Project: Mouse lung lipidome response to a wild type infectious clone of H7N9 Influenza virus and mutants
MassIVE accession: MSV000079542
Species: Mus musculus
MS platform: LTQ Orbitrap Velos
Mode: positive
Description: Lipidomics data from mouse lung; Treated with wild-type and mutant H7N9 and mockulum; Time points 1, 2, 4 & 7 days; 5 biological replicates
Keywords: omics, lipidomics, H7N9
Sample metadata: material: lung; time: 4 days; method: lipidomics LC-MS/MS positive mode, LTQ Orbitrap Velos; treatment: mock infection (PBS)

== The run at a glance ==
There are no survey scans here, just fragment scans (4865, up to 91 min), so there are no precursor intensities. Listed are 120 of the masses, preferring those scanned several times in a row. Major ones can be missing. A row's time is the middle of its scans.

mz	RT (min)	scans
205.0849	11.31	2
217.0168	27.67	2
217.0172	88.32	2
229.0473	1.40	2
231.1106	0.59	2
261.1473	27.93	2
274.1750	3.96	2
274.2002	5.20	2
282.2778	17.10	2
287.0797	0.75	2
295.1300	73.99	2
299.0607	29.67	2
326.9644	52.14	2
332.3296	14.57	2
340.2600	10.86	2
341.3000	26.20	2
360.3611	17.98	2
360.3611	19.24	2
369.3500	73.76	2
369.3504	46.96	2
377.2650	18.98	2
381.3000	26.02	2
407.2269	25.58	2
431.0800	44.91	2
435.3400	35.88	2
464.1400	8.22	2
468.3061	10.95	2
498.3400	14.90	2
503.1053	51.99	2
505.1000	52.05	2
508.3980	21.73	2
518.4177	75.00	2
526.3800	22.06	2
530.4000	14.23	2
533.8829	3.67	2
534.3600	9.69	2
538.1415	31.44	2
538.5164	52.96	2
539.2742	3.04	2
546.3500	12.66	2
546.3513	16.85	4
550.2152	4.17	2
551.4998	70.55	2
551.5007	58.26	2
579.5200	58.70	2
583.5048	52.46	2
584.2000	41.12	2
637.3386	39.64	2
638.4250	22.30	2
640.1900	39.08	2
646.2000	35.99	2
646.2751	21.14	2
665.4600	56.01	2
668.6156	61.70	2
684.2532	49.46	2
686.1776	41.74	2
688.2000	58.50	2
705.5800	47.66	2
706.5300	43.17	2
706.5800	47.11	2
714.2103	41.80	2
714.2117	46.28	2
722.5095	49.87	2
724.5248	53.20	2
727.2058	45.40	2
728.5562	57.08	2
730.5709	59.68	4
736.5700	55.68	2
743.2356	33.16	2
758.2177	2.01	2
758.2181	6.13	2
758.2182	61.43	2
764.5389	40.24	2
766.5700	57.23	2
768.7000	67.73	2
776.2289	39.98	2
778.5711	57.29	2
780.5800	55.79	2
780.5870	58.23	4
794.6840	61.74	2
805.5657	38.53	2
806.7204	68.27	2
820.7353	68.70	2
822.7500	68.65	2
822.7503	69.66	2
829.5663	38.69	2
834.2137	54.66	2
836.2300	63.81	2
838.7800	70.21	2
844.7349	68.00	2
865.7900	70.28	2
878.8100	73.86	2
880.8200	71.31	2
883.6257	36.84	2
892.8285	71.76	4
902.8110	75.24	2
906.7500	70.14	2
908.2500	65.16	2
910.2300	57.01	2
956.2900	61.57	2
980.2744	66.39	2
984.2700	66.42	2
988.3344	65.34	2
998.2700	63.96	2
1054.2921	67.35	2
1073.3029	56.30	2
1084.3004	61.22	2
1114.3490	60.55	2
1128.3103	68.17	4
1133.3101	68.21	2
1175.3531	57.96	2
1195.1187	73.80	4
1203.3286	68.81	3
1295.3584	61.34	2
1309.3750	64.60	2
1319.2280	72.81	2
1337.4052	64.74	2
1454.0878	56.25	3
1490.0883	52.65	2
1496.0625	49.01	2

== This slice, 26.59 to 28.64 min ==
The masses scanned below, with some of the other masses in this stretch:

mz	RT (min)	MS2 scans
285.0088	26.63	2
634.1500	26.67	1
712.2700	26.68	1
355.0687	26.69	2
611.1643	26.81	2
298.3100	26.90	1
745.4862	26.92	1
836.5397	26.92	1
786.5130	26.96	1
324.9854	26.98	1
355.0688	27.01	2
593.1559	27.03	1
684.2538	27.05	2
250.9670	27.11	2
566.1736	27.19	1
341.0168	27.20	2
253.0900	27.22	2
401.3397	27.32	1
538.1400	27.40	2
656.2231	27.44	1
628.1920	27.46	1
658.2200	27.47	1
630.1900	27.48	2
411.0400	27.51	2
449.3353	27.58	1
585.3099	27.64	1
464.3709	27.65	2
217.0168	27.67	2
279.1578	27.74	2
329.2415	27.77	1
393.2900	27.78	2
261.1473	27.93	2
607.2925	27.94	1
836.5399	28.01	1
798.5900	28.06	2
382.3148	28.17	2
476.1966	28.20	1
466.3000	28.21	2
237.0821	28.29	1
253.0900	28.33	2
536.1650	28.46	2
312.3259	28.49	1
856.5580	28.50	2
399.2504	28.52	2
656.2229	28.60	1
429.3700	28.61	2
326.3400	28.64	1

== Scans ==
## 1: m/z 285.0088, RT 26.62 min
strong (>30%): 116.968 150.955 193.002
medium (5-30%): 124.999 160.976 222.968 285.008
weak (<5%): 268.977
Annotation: Likely inorganic or metal-containing ion. Confidence 0.80.

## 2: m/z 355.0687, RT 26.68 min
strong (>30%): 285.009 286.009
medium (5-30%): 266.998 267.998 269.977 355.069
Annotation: Likely siloxane background ion. A better scan would help confirm this. Confidence 0.93.

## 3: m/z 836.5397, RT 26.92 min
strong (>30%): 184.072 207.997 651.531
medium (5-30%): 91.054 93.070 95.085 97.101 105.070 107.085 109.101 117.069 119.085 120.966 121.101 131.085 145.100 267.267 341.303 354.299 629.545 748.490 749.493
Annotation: Tentatively the lipid PS 40:6 (C46H78NO10P, [M+H]+). Confidence 0.68.
Fragment ions:
m/z 748.490 C42H71NO8P+ loss of C4H8O2
m/z 354.299 C21H40NO3+
m/z 341.303 C21H41O3+
m/z 267.267 C18H35O+
m/z 184.072 C5H15NO4P+
m/z 145.100 C11H13+
m/z 131.085 C10H11+
m/z 121.101 C9H13+
m/z 119.085 C9H11+
m/z 117.069 C9H9+
m/z 109.101 C8H13+
m/z 107.085 C8H11+
m/z 105.070 C8H9+
m/z 97.101 C7H13+
m/z 95.085 C7H11+
m/z 93.070 C7H9+
m/z 91.054 C7H7+

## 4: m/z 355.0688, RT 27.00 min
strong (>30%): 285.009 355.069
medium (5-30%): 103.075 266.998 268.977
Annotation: Likely siloxane background ion. Confidence 0.95.

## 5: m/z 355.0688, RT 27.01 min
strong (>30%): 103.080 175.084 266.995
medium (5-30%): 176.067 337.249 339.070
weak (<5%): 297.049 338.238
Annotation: Likely siloxane background ion. A better scan would help confirm this. Confidence 0.93.

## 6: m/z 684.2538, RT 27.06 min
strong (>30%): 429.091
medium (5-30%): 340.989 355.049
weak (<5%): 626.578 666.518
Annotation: Likely siloxane background ion. A better scan would help confirm this. Confidence 0.93.

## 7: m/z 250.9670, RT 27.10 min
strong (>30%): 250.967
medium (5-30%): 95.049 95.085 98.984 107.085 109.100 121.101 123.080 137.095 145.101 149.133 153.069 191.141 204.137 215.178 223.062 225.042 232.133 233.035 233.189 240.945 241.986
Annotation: Formula: undetermined. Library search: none.

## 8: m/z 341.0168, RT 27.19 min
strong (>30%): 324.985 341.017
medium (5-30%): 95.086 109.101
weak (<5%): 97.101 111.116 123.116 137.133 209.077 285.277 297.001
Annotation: Fragments with one fitting formula: 137.133 C10H17+, 123.116 C9H15+, 111.116 C8H15+, 109.101 C8H13+, 97.101 C7H13+, 95.086 C7H11+. Ranked ion formulas (unconfirmed): C10H15O9P2+, score 0.35. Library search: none.

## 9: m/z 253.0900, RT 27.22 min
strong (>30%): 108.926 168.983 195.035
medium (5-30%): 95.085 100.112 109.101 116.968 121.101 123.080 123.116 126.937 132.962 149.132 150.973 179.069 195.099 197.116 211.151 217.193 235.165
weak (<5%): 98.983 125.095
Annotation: Fragments with one fitting formula: 149.132 C11H17+, 123.116 C9H15+, 121.101 C9H13+, 109.101 C8H13+, 95.085 C7H11+. Formula: undetermined. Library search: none.

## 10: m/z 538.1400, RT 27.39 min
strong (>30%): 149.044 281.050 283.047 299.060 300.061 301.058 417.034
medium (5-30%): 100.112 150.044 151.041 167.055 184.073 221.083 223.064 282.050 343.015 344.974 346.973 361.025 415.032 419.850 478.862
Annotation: Fragments with one fitting formula: 100.112 C6H14N+. Formula: undetermined. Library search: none.

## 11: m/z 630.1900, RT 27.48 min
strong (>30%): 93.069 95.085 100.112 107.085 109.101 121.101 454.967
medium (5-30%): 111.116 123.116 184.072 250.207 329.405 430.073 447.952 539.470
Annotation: Fragments with one fitting formula: 121.101 C9H13+, 111.116 C8H15+, 109.101 C8H13+, 107.085 C8H11+, 100.112 C6H14N+, 95.085 C7H11+, 93.069 C7H9+. Ranked ion formulas (unconfirmed): C32H33NNaO11+, score 0.16. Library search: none.

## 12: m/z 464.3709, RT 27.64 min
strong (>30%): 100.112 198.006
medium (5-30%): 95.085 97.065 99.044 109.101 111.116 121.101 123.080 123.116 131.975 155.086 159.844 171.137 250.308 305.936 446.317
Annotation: Best ion formula, uncertain: C28H50NO4+. A better scan would help confirm this. Confidence 0.74.
Fragment ions:
m/z 171.137 C10H19O2+
m/z 155.086 C12H11+
m/z 123.116 C9H15+
m/z 123.080 C8H11O+
m/z 121.101 C9H13+
m/z 111.116 C8H15+
m/z 109.101 C8H13+
m/z 100.112 C6H14N+
m/z 99.044 C5H7O2+
m/z 97.065 C6H9O+
m/z 95.085 C7H11+

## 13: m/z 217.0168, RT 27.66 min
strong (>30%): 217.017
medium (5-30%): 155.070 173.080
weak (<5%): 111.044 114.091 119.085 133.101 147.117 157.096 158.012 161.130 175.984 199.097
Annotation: Fragments with one fitting formula: 111.044 C6H7O2+. Formula: undetermined. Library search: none.

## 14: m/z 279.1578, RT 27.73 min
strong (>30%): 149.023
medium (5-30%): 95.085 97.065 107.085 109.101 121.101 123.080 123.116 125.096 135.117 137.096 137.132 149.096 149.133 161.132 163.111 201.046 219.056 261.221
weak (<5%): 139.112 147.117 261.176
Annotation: Ion C16H23O4+, likely [M+H]+ of C16H22O4; structure open. Confidence 0.95.
Fragment ions:
m/z 163.111 C11H15O+
m/z 161.132 C12H17+
m/z 149.133 C11H17+
m/z 149.096 C10H13O+
m/z 149.023 C8H5O3+
m/z 147.117 C11H15+
m/z 137.132 C10H17+
m/z 137.096 C9H13O+
m/z 135.117 C10H15+
m/z 125.096 C8H13O+
m/z 123.116 C9H15+
m/z 123.080 C8H11O+
m/z 121.101 C9H13+
m/z 109.101 C8H13+
m/z 107.085 C8H11+
m/z 97.065 C6H9O+
m/z 95.085 C7H11+
Chance of each structure for C16H22O4 [M+H]+:
Dibutyl phthalate, CCCCOC(=O)c1ccccc1C(=O)OCCCC (0.20)
Diisobutyl phthalate, CC(C)COC(=O)c1ccccc1C(=O)OCC(C)C (0.11)
MEHP, CCCCC(CC)COC(=O)c1ccccc1C(=O)O (0.06)
Octyl hydrogen phthalate, CCCCCCCCOC(=O)c1ccccc1C(=O)O (0.04)
not listed (0.59)

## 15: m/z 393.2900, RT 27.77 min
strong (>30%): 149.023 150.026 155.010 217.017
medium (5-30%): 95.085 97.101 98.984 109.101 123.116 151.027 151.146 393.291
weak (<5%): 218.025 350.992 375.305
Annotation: Fragments with one fitting formula: 123.116 C9H15+, 109.101 C8H13+, 97.101 C7H13+, 95.085 C7H11+. Formula: undetermined. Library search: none.

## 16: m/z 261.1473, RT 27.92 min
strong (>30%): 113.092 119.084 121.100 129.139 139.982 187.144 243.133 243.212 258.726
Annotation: Best ion formula, uncertain: C16H21O3+.

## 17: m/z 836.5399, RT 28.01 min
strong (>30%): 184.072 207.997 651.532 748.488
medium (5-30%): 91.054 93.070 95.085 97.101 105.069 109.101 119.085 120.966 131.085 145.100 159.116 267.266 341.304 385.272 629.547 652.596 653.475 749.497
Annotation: Tentatively the lipid PS 40:6 (C46H78NO10P, [M+H]+). Confidence 0.67.
Fragment ions:
m/z 748.488 C42H71NO8P+ loss of C4H8O2
m/z 629.547 C41H73O4+
m/z 341.304 C21H41O3+
m/z 267.266 C18H35O+
m/z 184.072 C5H15NO4P+
m/z 159.116 C12H15+
m/z 145.100 C11H13+
m/z 131.085 C10H11+
m/z 119.085 C9H11+
m/z 109.101 C8H13+
m/z 105.069 C8H9+
m/z 97.101 C7H13+
m/z 95.085 C7H11+
m/z 93.070 C7H9+
m/z 91.054 C7H7+

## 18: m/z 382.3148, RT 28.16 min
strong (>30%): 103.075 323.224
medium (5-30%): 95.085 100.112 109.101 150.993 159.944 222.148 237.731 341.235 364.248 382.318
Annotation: Fragments with one fitting formula: 109.101 C8H13+, 103.075 C5H11O2+, 100.112 C6H14N+, 95.085 C7H11+. Formula: undetermined. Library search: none.

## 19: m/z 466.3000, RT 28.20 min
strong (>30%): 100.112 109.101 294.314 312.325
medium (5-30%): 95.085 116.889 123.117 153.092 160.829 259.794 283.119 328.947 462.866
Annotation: Fragments with one fitting formula: 123.117 C9H15+, 109.101 C8H13+, 100.112 C6H14N+, 95.085 C7H11+. Ranked ion formulas (unconfirmed): C22H44NO9+, score 0.26. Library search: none.

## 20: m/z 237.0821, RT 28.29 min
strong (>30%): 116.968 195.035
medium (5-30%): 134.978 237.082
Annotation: Likely inorganic or metal-containing ion. Confidence 0.93.

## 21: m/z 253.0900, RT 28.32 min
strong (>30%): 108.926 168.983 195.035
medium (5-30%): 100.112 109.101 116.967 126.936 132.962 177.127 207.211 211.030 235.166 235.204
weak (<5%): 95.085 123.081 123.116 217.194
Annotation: Fragments with one fitting formula: 109.101 C8H13+. Formula: undetermined. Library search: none.

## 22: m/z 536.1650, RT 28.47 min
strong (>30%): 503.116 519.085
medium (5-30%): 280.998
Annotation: Likely siloxane background ion. A better scan would help confirm this. Confidence 0.93.

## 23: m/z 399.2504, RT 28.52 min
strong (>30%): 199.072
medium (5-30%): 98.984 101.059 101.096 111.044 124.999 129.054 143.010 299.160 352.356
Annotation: [M+H]+ of C18H39O7P; probably Tri(butoxyethyl)phosphate, CCCCOCCOP(=O)(OCCOCCCC)OCCOCCCC or a near isomer. Confidence 0.87. Class: Organic phosphoric acids and derivatives.
Fragment ions:
m/z 299.160 C12H28O6P+
m/z 199.072 C6H16O5P+
m/z 143.010 C2H8O5P+
m/z 129.054 C6H9O3+
m/z 124.999 C2H6O4P+
m/z 111.044 C6H7O2+
m/z 101.096 C6H13O+
m/z 101.059 C5H9O2+
m/z 98.984 H4O4P+
Chance of each structure for C18H39O7P [M+H]+:
Tri(butoxyethyl)phosphate, CCCCOCCOP(=O)(OCCOCCCC)OCCOCCCC (0.44)
not listed (0.56)

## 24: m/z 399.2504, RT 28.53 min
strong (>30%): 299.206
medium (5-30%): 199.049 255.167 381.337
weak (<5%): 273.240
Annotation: Ion formula C18H40O7P+; adduct and structure open. A better scan would help confirm this.

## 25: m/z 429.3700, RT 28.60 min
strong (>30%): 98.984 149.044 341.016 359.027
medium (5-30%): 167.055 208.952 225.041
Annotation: Likely siloxane background ion. Confidence 0.95.

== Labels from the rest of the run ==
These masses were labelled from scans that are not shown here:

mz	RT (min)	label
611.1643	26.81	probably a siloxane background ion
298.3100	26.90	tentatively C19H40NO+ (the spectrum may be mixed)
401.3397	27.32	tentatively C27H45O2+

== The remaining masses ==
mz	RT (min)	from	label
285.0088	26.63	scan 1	probably an inorganic or metal-containing ion
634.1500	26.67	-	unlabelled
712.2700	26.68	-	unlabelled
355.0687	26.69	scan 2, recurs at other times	probably a siloxane background ion (perhaps background, or a peak's tail)
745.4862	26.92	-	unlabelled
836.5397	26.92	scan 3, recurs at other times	tentatively PS 40:6, C46H78NO10P [M+H]+ (perhaps background, or a peak's tail)
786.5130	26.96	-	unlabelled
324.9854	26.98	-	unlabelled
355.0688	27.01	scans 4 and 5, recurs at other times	probably a siloxane background ion (perhaps background, or a peak's tail)
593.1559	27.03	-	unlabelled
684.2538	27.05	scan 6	probably a siloxane background ion
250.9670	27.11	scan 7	unlabelled
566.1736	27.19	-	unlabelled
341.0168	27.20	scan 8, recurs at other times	unlabelled (perhaps background, or a peak's tail)
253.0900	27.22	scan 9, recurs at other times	unlabelled (perhaps background, or a peak's tail)
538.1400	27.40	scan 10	unlabelled
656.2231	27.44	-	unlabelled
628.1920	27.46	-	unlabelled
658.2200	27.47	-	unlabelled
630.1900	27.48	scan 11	unlabelled
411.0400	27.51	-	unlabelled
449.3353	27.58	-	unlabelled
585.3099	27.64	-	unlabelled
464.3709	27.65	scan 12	tentatively C28H50NO4+
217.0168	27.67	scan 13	unlabelled
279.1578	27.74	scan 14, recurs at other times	probably C16H22O4 [M+H]+ (perhaps background, or a peak's tail)
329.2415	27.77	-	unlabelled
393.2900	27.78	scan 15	unlabelled
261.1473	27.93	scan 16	tentatively C16H21O3+
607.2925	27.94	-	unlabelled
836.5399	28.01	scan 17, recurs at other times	tentatively PS 40:6, C46H78NO10P [M+H]+ (perhaps background, or a peak's tail)
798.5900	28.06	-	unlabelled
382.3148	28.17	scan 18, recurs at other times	unlabelled (perhaps background, or a peak's tail)
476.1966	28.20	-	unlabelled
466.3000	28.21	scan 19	unlabelled
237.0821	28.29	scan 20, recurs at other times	probably an inorganic or metal-containing ion (perhaps background, or a peak's tail)
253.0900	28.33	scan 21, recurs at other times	unlabelled (perhaps background, or a peak's tail)
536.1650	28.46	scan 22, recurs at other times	probably a siloxane background ion (perhaps background, or a peak's tail)
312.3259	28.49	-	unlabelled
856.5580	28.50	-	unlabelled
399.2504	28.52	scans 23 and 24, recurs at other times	likely Tri(butoxyethyl)phosphate or an isomer, C18H39O7P [M+H]+, usually a lab contaminant (perhaps background, or a peak's tail)
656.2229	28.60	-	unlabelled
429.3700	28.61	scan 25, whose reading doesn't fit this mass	unlabelled
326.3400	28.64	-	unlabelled